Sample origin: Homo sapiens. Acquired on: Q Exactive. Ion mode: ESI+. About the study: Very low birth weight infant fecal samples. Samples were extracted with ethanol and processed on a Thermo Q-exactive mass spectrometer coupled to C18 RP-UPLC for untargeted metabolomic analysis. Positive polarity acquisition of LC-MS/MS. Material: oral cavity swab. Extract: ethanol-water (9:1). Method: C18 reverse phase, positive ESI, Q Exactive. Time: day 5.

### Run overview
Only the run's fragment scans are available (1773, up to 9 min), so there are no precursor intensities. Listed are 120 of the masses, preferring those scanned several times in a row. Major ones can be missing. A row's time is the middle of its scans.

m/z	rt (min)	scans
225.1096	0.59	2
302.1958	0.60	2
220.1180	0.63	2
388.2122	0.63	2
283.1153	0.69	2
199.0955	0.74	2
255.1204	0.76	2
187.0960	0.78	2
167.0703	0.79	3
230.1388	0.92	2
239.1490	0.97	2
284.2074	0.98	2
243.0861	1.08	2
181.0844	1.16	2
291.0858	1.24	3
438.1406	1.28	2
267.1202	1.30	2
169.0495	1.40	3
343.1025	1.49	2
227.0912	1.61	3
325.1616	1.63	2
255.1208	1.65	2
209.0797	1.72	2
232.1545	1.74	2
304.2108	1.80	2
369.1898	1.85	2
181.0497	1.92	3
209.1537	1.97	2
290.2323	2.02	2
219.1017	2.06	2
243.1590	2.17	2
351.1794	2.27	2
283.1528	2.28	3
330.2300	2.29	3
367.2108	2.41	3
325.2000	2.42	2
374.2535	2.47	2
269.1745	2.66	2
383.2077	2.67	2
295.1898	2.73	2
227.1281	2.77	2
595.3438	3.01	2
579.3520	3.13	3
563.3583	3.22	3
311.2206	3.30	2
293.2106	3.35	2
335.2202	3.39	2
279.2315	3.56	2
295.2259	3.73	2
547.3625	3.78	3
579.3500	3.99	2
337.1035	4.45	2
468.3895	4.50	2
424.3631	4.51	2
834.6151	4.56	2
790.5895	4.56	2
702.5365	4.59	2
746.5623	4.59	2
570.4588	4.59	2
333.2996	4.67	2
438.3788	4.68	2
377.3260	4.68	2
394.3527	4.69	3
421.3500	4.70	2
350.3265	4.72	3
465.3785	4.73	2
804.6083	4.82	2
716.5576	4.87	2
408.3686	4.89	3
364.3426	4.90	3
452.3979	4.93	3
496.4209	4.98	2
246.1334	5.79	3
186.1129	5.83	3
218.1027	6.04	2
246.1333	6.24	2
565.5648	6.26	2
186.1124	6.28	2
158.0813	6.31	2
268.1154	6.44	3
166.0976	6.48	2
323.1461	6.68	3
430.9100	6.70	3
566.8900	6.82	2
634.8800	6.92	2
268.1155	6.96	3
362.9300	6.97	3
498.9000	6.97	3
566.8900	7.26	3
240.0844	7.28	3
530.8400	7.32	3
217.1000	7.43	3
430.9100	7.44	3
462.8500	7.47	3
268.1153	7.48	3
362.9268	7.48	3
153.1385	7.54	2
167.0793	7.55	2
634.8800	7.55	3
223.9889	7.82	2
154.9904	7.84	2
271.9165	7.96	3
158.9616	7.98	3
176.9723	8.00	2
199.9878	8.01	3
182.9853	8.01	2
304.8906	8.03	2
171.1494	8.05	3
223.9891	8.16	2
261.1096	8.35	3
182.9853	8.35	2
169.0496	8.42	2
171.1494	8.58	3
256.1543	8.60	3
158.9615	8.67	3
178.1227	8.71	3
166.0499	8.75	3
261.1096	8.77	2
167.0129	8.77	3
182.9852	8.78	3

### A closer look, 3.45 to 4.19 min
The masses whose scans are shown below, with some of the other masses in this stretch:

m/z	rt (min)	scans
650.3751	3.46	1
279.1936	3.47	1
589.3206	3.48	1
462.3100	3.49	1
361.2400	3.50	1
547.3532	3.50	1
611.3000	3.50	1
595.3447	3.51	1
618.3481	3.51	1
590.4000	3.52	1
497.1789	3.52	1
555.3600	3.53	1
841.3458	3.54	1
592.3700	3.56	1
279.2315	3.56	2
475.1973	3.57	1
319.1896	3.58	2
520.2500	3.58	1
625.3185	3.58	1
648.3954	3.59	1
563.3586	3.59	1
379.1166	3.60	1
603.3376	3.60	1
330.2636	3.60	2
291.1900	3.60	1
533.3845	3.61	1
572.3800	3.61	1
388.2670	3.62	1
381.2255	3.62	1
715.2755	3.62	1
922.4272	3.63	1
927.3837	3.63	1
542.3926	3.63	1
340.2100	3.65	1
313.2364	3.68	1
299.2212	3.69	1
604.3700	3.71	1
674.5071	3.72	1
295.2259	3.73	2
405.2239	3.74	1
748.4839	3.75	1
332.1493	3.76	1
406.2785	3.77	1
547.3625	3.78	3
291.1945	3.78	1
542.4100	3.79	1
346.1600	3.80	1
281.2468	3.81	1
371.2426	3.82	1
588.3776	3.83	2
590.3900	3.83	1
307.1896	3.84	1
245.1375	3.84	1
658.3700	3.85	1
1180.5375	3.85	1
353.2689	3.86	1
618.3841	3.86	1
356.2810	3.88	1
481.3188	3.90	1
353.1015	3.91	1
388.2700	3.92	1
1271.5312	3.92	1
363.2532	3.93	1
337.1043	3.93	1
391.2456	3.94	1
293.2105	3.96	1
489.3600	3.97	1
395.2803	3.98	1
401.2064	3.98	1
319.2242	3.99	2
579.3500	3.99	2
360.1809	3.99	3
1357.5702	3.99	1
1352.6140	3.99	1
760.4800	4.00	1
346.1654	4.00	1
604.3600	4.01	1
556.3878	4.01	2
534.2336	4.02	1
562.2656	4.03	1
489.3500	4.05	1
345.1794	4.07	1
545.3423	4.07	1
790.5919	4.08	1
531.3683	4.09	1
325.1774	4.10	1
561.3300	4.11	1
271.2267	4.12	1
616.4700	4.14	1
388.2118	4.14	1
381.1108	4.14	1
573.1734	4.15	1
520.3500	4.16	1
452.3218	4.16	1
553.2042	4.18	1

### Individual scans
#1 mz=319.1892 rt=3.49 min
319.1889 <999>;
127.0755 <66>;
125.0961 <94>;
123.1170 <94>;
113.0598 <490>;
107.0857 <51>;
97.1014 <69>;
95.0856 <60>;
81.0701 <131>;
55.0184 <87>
Peaks explained: 123.1170 C9H15+, 113.0598 C6H9O2+, 81.0701 C6H9+. Ion C17H28NaO4+, likely [M+Na]+ of C17H28O4; structure open. Estimated probability 0.89.

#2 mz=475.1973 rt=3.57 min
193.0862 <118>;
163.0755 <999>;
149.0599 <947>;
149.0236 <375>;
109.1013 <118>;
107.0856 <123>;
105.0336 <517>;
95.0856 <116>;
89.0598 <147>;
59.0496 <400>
Assigned product ions: 163.0755 C10H11O2+, 149.0599 C9H9O2+, 105.0336 C7H5O+. Tentatively O=C(OCCOCCOCCOCCOCCOC(=O)c1ccccc1)C(=O)c1ccccc1 or a related isomer (C25H30O9, [M+H]+). Estimated probability 0.50.
Candidates for C25H30O9 [M+H]+, with the chance of each: O=C(OCCOCCOCCOCCOCCOC(=O)c1ccccc1)C(=O)c1ccccc1: 0.16 | not listed: 0.84

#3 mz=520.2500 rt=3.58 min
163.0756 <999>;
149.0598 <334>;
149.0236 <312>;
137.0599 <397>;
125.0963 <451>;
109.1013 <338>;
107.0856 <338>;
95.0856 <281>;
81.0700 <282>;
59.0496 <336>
Fragments: 163.0756 C10H11O2+, 137.0599 C8H9O2+, 125.0963 C8H13O+, 109.1013 C8H13+, 107.0856 C8H11+, 59.0496 C3H7O+. Ion formula probably C27H38NO9+. Estimated probability 0.56.

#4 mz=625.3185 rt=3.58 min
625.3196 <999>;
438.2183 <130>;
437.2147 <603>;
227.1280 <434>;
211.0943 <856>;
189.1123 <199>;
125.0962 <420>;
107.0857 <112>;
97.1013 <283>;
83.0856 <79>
Fragment formulas: 227.1280 C12H19O4+, 211.0943 C9H16NaO4+. Ion formula probably C30H50NaO12+.

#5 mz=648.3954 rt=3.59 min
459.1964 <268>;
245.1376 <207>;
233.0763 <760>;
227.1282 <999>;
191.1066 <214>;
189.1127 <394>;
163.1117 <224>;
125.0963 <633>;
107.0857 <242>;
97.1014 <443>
Ion C32H58NO12+, likely [M+NH4]+ of C32H54O12; structure open. A better scan would help confirm this. Estimated probability 0.84.

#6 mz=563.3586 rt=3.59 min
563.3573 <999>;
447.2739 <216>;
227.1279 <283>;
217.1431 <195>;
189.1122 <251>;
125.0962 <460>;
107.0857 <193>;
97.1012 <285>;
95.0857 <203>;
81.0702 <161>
Fragments with one fitting formula: 107.0857 C8H11+, 97.1012 C7H13+, 95.0857 C7H11+, 81.0702 C6H9+. Tentative formulas, best first: C32H51O8+, score 0.48.

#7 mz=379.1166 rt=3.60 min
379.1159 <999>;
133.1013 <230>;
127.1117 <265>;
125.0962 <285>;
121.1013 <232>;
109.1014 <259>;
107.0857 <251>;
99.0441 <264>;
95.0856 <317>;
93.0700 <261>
Assigned ions: 125.0962 C8H13O+, 95.0856 C7H11+. Ion C20H20NaO6+, likely [M+Na]+ of C20H20O6; structure open. Estimated probability 0.74.
Candidates for C20H20O6 [M+Na]+, with the chance of each: Pluviatilol, COc1cc(C2OCC3C(c4ccc5c(c4)OCO5)OCC23)ccc1O: 0.14 | not listed: 0.86

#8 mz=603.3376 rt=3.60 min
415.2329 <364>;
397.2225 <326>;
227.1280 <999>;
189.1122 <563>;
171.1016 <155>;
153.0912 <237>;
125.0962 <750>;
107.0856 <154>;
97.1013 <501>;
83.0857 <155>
Fragments: 415.2329 C21H35O8+, 397.2225 C21H33O7+, 227.1280 C12H19O4+, 189.1122 C9H17O4+, 125.0962 C8H13O+, 97.1013 C7H13+. Ion formula probably C30H51O12+.

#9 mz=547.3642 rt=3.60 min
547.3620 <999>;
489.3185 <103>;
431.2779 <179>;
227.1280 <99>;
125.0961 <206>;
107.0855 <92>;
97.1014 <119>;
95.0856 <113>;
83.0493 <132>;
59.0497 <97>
Ion formula probably C30H52NaO7+. This spectrum alone may not be enough to confirm it. Estimated probability 0.55.

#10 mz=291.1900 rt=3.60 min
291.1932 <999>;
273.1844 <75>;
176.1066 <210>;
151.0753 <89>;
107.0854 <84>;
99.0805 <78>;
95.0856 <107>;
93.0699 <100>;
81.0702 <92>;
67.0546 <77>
Fragments with one fitting formula: 107.0854 C8H11+, 95.0856 C7H11+, 93.0699 C7H9+, 81.0702 C6H9+, 67.0546 C5H7+. Tentative formulas, best first: C13H27N2O5+, score 0.10.

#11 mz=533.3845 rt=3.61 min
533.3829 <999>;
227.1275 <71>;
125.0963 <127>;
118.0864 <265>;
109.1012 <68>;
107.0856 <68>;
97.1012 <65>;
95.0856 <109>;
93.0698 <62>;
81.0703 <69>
Ion formula probably C32H53O6+. Another ion of the same compound would help confirm this. Estimated probability 0.66.

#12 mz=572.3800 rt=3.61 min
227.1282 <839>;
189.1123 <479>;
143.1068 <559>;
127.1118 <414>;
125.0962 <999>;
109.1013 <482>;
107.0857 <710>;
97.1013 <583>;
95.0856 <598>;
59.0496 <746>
Ion C30H54NO9+, likely [M+NH4]+ of C30H50O9; structure open. A better scan would help confirm this. Estimated probability 0.76.

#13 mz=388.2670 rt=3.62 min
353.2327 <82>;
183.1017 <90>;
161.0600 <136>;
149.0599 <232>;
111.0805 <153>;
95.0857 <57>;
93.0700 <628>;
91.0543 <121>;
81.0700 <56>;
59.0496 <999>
Assigned ions: 149.0599 C9H9O2+, 93.0700 C7H9+, 59.0496 C3H7O+. Ion C20H38NO6+, likely [M+NH4]+ of C20H34O6; structure open. Estimated probability 0.88.

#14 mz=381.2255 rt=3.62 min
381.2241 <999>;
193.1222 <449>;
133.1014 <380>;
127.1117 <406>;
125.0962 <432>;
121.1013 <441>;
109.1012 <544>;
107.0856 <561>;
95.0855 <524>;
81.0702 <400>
Ion formula probably C19H34NaO6+. Another ion of the same compound would help confirm this. Estimated probability 0.79.

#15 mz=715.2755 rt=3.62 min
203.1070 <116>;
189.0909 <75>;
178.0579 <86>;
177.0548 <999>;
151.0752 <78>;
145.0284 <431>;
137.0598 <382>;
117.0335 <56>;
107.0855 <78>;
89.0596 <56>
Peaks explained: 177.0548 C10H9O3+, 145.0284 C9H5O2+, 137.0598 C8H9O2+. Ion C40H43O12+, likely [M+H]+ of C40H42O12; structure open. Estimated probability 0.85. Class: Dibenzylbutane lignans.

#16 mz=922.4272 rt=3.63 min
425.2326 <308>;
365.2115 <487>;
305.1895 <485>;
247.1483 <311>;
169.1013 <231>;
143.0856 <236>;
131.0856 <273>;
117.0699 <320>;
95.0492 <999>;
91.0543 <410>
Fragments with one fitting formula: 169.1013 C13H13+, 143.0856 C11H11+, 131.0856 C10H11+, 117.0699 C9H9+, 91.0543 C7H7+. Often a marker: 91.0543 (benzyl or tropylium); isomers are possible.

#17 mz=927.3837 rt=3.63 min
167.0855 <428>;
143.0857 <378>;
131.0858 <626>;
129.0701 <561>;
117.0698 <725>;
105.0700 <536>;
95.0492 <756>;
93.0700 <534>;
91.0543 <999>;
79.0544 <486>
Fragments with one fitting formula: 131.0858 C10H11+, 129.0701 C10H9+, 117.0698 C9H9+, 105.0700 C8H9+, 91.0543 C7H7+. Often a marker: 91.0543 (benzyl or tropylium); isomers are possible.

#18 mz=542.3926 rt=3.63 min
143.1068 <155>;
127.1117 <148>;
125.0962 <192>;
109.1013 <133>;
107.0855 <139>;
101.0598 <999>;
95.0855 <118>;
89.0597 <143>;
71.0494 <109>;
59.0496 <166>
Fragments with one fitting formula: 109.1013 C8H13+, 107.0855 C8H11+, 95.0855 C7H11+, 89.0597 C4H9O2+, 59.0496 C3H7O+.

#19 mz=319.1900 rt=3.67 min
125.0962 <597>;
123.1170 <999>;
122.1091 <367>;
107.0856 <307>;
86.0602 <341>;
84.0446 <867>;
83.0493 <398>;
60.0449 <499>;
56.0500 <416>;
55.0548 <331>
Ion formula probably C19H27O4+. A better scan would help confirm this. Estimated probability 0.77.
Candidates for C19H26O4 [M+H]+, with the chance of each: CC(C)=CCCC(C)=CCC(C=O)=CCCC1=CC(=O)OC1O: 0.10 | not listed: 0.90

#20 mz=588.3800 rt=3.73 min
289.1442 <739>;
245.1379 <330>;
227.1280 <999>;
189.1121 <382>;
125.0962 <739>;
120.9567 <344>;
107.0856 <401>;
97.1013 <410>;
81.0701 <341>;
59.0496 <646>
Fragments with one fitting formula: 107.0856 C8H11+, 97.1013 C7H13+, 81.0701 C6H9+, 59.0496 C3H7O+. Tentative formulas, best first: C34H55NO5P+, score 0.13.

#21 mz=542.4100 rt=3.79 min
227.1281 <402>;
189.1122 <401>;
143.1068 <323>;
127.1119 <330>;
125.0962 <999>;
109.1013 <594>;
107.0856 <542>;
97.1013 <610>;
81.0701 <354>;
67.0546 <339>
Fragments: 125.0962 C8H13O+, 109.1013 C8H13+, 97.1013 C7H13+. Tentatively Pseudodehydrothyrsiferol, C=C(CCC(O)C1(C)CCC(C(C)(C)O)O1)C1CCC2OC(C3(C)CCC(C(C)(C)O)O3)CCC2(C)O1 or a related isomer (C30H52O7, [M+NH4]+). Estimated probability 0.50. Class: Prenol lipids.
Candidates for C30H52O7 [M+NH4]+, with the chance of each: Pseudodehydrothyrsiferol, C=C(CCC(O)C1(C)CCC(C(C)(C)O)O1)C1CCC2OC(C3(C)CCC(C(C)(C)O)O3)CCC2(C)O1: 0.29 | CC(CO)C1CCC(C)(C2CCC(C)(C3CCC(C4(C)CCC(C5(C)CCC(C(C)(C)O)O5)O4)O3)O2)O1: 0.06 | not listed: 0.65

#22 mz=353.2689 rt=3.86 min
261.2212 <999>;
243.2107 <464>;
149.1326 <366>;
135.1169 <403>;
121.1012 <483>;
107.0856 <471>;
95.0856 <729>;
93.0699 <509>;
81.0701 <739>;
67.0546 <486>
Fragment formulas: 261.2212 C18H29O+, 95.0856 C7H11+, 93.0699 C7H9+, 81.0701 C6H9+. A weak lead: MG 18:3, C21H36O4, [M+H]+. Estimated probability 0.57.

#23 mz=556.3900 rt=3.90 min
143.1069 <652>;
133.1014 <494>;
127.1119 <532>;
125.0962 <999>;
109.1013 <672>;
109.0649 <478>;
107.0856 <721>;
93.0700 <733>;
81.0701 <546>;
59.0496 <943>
Fragments with one fitting formula: 109.1013 C8H13+, 107.0856 C8H11+, 93.0700 C7H9+, 81.0701 C6H9+, 59.0496 C3H7O+.

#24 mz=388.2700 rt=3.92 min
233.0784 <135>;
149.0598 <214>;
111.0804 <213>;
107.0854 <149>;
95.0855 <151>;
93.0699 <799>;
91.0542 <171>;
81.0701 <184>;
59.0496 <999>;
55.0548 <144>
Peaks explained: 149.0598 C9H9O2+, 93.0699 C7H9+, 59.0496 C3H7O+. Ion C20H38NO6+, likely [M+NH4]+ of C20H34O6; structure open. Estimated probability 0.85.

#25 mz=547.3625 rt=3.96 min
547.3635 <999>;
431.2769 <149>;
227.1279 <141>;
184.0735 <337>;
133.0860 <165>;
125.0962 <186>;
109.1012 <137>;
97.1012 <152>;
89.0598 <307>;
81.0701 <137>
Comes out with scan 21, and together they fit one molecule, C30H52O7, as [M+NH4]+ there and [M+Na]+ here. Without that clue: Fragments with one fitting formula: 109.1012 C8H13+, 97.1012 C7H13+, 89.0598 C4H9O2+, 81.0701 C6H9+. Often a marker: 89.0598 (polyethylene glycol unit); isomers are possible.

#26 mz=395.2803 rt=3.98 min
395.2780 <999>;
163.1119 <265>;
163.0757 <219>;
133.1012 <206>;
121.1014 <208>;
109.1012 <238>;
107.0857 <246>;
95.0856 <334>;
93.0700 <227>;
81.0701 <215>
Ion formula probably C23H39O5+. Estimated probability 0.85.

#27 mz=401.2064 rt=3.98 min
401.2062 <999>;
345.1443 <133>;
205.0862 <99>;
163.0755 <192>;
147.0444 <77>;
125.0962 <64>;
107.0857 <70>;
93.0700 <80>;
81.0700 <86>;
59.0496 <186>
Neutral losses: C4H8 to 345.1443. Ion formula probably C22H29N2O5+. Another ion of the same compound would help confirm this. Estimated probability 0.51.

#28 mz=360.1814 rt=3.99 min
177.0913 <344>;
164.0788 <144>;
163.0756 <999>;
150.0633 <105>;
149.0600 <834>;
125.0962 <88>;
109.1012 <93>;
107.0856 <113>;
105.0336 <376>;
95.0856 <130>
Ion formula probably C20H26NO5+. Estimated probability 0.59.

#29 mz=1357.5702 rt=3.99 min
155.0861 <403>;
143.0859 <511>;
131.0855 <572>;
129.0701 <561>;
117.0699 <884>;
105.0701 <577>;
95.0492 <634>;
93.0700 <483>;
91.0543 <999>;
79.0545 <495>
Fragments with one fitting formula: 131.0855 C10H11+, 129.0701 C10H9+, 117.0699 C9H9+, 105.0701 C8H9+, 91.0543 C7H7+. Often a marker: 91.0543 (benzyl or tropylium); isomers are possible.

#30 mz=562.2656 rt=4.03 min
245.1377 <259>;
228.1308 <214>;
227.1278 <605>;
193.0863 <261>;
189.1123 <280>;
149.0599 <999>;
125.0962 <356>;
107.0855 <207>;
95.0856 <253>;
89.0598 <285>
Assigned product ions: 227.1278 C12H19O4+, 149.0599 C9H9O2+. Ion formula probably C29H40NO10+. Estimated probability 0.57.

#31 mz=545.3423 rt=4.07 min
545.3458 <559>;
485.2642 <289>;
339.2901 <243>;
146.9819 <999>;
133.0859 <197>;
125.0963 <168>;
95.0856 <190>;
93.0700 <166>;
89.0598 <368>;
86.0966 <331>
Fragments with one fitting formula: 95.0856 C7H11+, 93.0700 C7H9+, 89.0598 C4H9O2+, 86.0966 C5H12N+. Often a marker: 89.0598 (polyethylene glycol unit); isomers are possible.

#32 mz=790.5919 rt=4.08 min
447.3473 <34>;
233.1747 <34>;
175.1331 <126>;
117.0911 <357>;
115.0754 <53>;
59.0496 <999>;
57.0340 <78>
Fragments: 117.0911 C6H13O2+, 59.0496 C3H7O+. Likely CC(O)COC(C)COC(C)COC(C)COC(C)COC(C)COC(C)COC(C)COC(C)COC(C)COC(C)COC(C)COC(C)CO (C39H80O14, [M+NH4]+). Estimated probability 0.77. Class: Organooxygen compounds.
Candidates for C39H80O14 [M+NH4]+, with the chance of each: CC(O)COC(C)COC(C)COC(C)COC(C)COC(C)COC(C)COC(C)COC(C)COC(C)COC(C)COC(C)COC(C)CO: 0.77 | not listed: 0.23

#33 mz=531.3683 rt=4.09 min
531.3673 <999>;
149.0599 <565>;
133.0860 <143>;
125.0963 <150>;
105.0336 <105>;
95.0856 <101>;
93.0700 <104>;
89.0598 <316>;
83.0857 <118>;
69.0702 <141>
Ion C30H52NaO6+, likely [M+Na]+ of C30H52O6; structure open. A better scan would help confirm this. Estimated probability 0.82.

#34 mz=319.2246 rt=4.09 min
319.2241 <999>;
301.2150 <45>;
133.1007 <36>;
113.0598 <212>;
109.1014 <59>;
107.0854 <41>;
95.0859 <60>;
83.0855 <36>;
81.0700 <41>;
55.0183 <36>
Neutral losses: H2O to 301.2150. Tentative formulas, best first: C20H31O3+, score 0.81; C18H32NaO3+, score 0.09. Assuming C20H31O3+: fragments: 113.0598 C6H9O2+, 109.1014 C8H13+, 95.0859 C7H11+.

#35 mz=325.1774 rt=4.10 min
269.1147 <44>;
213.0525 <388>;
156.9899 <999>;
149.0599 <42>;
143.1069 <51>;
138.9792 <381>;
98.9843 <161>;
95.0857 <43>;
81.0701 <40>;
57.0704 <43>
Assigned ions: 213.0525 C6H14O6P+, 156.9899 C2H6O6P+, 138.9792 C2H4O5P+. Ion C14H30O6P+, likely [M+H]+ of C14H29O6P; structure open. Estimated probability 0.89. Class: Organic phosphonic acids and derivatives.

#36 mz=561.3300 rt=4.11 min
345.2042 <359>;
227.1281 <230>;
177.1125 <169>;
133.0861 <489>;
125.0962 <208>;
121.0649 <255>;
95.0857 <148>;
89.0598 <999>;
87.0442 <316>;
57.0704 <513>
Fragments with one fitting formula: 95.0857 C7H11+, 89.0598 C4H9O2+, 87.0442 C4H7O2+, 57.0704 C4H9+. Often a marker: 89.0598 (polyethylene glycol unit); isomers are possible.

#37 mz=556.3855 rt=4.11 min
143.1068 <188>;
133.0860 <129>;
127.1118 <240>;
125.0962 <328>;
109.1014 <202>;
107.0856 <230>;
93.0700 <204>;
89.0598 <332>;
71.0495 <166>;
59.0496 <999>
Ion formula probably C30H54NO8+. Another ion of the same compound would help confirm this. Estimated probability 0.66.

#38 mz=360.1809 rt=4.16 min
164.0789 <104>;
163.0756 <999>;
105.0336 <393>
Peaks explained: 163.0756 C10H11O2+, 105.0336 C7H5O+. [M+NH4]+ of C20H22O5; best candidate, uncertain: Di(propylene glycol) dibenzoate, CC(COCC(C)OC(=O)c1ccccc1)OC(=O)c1ccccc1. Estimated probability 0.63. Class: Benzene and substituted derivatives.
Candidates for C20H22O5 [M+NH4]+, with the chance of each: Di(propylene glycol) dibenzoate, CC(COCC(C)OC(=O)c1ccccc1)OC(=O)c1ccccc1: 0.63 | 2-(2-benzoyloxypropoxy)propyl benzoate, CC(COC(=O)c1ccccc1)OCC(C)OC(=O)c1ccccc1: 0.14 | 2-(1-benzoyloxypropan-2-yloxy)propyl benzoate, CC(COC(=O)c1ccccc1)OC(C)COC(=O)c1ccccc1: 0.06 | 3-(3-benzoyloxypropoxy)propyl benzoate, O=C(OCCCOCCCOC(=O)c1ccccc1)c1ccccc1: 0.04 | not listed: 0.13

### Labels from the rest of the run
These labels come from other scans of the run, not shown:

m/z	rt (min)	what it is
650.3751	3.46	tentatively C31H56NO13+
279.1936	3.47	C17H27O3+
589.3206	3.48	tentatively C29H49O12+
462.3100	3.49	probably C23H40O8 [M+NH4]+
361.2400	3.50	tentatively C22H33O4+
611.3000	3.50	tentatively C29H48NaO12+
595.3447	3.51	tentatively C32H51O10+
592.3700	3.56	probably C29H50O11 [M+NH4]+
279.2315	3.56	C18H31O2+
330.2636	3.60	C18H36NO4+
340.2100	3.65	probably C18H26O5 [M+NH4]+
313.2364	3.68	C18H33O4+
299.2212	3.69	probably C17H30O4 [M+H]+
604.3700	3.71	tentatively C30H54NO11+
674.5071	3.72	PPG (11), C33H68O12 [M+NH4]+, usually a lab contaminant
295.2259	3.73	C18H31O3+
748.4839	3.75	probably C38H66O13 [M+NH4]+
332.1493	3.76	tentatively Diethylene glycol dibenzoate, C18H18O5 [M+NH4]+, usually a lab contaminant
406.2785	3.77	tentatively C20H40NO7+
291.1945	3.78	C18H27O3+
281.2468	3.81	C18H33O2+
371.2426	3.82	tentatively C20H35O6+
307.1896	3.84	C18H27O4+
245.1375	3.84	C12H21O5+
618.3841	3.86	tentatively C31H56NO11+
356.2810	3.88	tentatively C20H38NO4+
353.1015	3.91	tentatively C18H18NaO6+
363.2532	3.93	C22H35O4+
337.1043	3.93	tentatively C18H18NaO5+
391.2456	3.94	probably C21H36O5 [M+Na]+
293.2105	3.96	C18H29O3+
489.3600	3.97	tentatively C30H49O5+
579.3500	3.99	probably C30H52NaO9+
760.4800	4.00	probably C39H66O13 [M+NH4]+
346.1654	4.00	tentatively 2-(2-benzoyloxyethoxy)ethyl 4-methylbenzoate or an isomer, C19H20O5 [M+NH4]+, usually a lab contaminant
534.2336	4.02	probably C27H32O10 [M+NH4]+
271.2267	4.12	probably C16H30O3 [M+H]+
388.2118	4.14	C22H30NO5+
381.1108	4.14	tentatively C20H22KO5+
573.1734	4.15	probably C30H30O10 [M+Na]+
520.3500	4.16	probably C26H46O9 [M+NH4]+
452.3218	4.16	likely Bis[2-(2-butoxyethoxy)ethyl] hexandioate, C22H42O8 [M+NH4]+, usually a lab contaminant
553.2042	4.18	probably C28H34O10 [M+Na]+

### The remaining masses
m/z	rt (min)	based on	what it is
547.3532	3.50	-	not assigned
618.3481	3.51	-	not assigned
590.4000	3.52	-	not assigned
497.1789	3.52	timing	probably [M+Na]+ of the molecule that gives 475.1973 (C25H30O9), usually a lab contaminant
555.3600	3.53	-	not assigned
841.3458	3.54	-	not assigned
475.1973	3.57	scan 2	tentatively O=C(OCCOCCOCCOCCOCCOC(=O)c1ccccc1)C(=O)c1ccccc1 or an isomer, C25H30O9 [M+H]+, usually a lab contaminant
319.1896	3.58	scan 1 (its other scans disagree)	probably C17H28O4 [M+Na]+
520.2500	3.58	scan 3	tentatively C27H38NO9+
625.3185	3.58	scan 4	tentatively C30H50NaO12+
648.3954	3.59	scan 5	probably C32H54O12 [M+NH4]+
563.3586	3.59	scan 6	not assigned
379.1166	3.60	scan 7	probably C20H20O6 [M+Na]+
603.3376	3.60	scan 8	tentatively C30H51O12+
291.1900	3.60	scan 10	not assigned
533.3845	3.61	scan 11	tentatively C32H53O6+
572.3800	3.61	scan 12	probably C30H50O9 [M+NH4]+
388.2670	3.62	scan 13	probably C20H34O6 [M+NH4]+
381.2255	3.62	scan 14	tentatively C19H34NaO6+
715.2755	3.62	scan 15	probably C40H42O12 [M+H]+
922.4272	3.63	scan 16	not assigned
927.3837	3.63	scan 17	not assigned
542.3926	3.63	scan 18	not assigned
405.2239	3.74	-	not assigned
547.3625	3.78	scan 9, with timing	probably [M+Na]+ of the molecule that gives 542.4100 (tentatively Pseudodehydrothyrsiferol or an isomer)
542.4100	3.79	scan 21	tentatively Pseudodehydrothyrsiferol or an isomer, C30H52O7 [M+NH4]+
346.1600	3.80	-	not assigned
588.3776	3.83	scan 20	not assigned
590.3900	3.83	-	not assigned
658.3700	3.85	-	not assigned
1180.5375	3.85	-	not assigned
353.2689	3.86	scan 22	tentatively MG 18:3, C21H36O4 [M+H]+
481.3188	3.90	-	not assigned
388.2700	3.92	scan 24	probably C20H34O6 [M+NH4]+
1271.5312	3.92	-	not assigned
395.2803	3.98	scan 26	tentatively C23H39O5+
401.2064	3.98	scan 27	tentatively C22H29N2O5+
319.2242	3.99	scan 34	not assigned
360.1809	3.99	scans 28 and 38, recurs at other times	tentatively Di(propylene glycol) dibenzoate, C20H22O5 [M+NH4]+, usually a lab contaminant (perhaps background, or a peak's tail)
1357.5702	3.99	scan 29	not assigned
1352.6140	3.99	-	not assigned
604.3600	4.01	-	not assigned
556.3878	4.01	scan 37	tentatively C30H54NO8+
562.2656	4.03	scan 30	tentatively C29H40NO10+
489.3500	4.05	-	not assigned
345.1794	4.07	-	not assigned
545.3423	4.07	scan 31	not assigned
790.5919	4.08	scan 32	likely CC(O)COC(C)COC(C)COC(C)COC(C)COC(C)COC(C)COC(C)COC(C)COC(C)COC(C)COC(C)COC(C)CO, C39H80O14 [M+NH4]+, usually a lab contaminant
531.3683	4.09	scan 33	probably C30H52O6 [M+Na]+
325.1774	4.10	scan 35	probably C14H29O6P [M+H]+
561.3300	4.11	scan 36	not assigned
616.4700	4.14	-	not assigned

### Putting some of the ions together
- At 3.57 min, 2 masses probably come from one molecule, tentatively O=C(OCCOCCOCCOCCOCCOC(=O)c1ccccc1)C(=O)c1ccccc1 or an isomer (C25H30O9), usually a lab contaminant: 475.1973 [M+H]+ and 497.1789 [M+Na]+.
- At 3.79 min, 2 masses probably come from one molecule, tentatively Pseudodehydrothyrsiferol or an isomer (C30H52O7): 542.4100 [M+NH4]+ and 547.3625 [M+Na]+.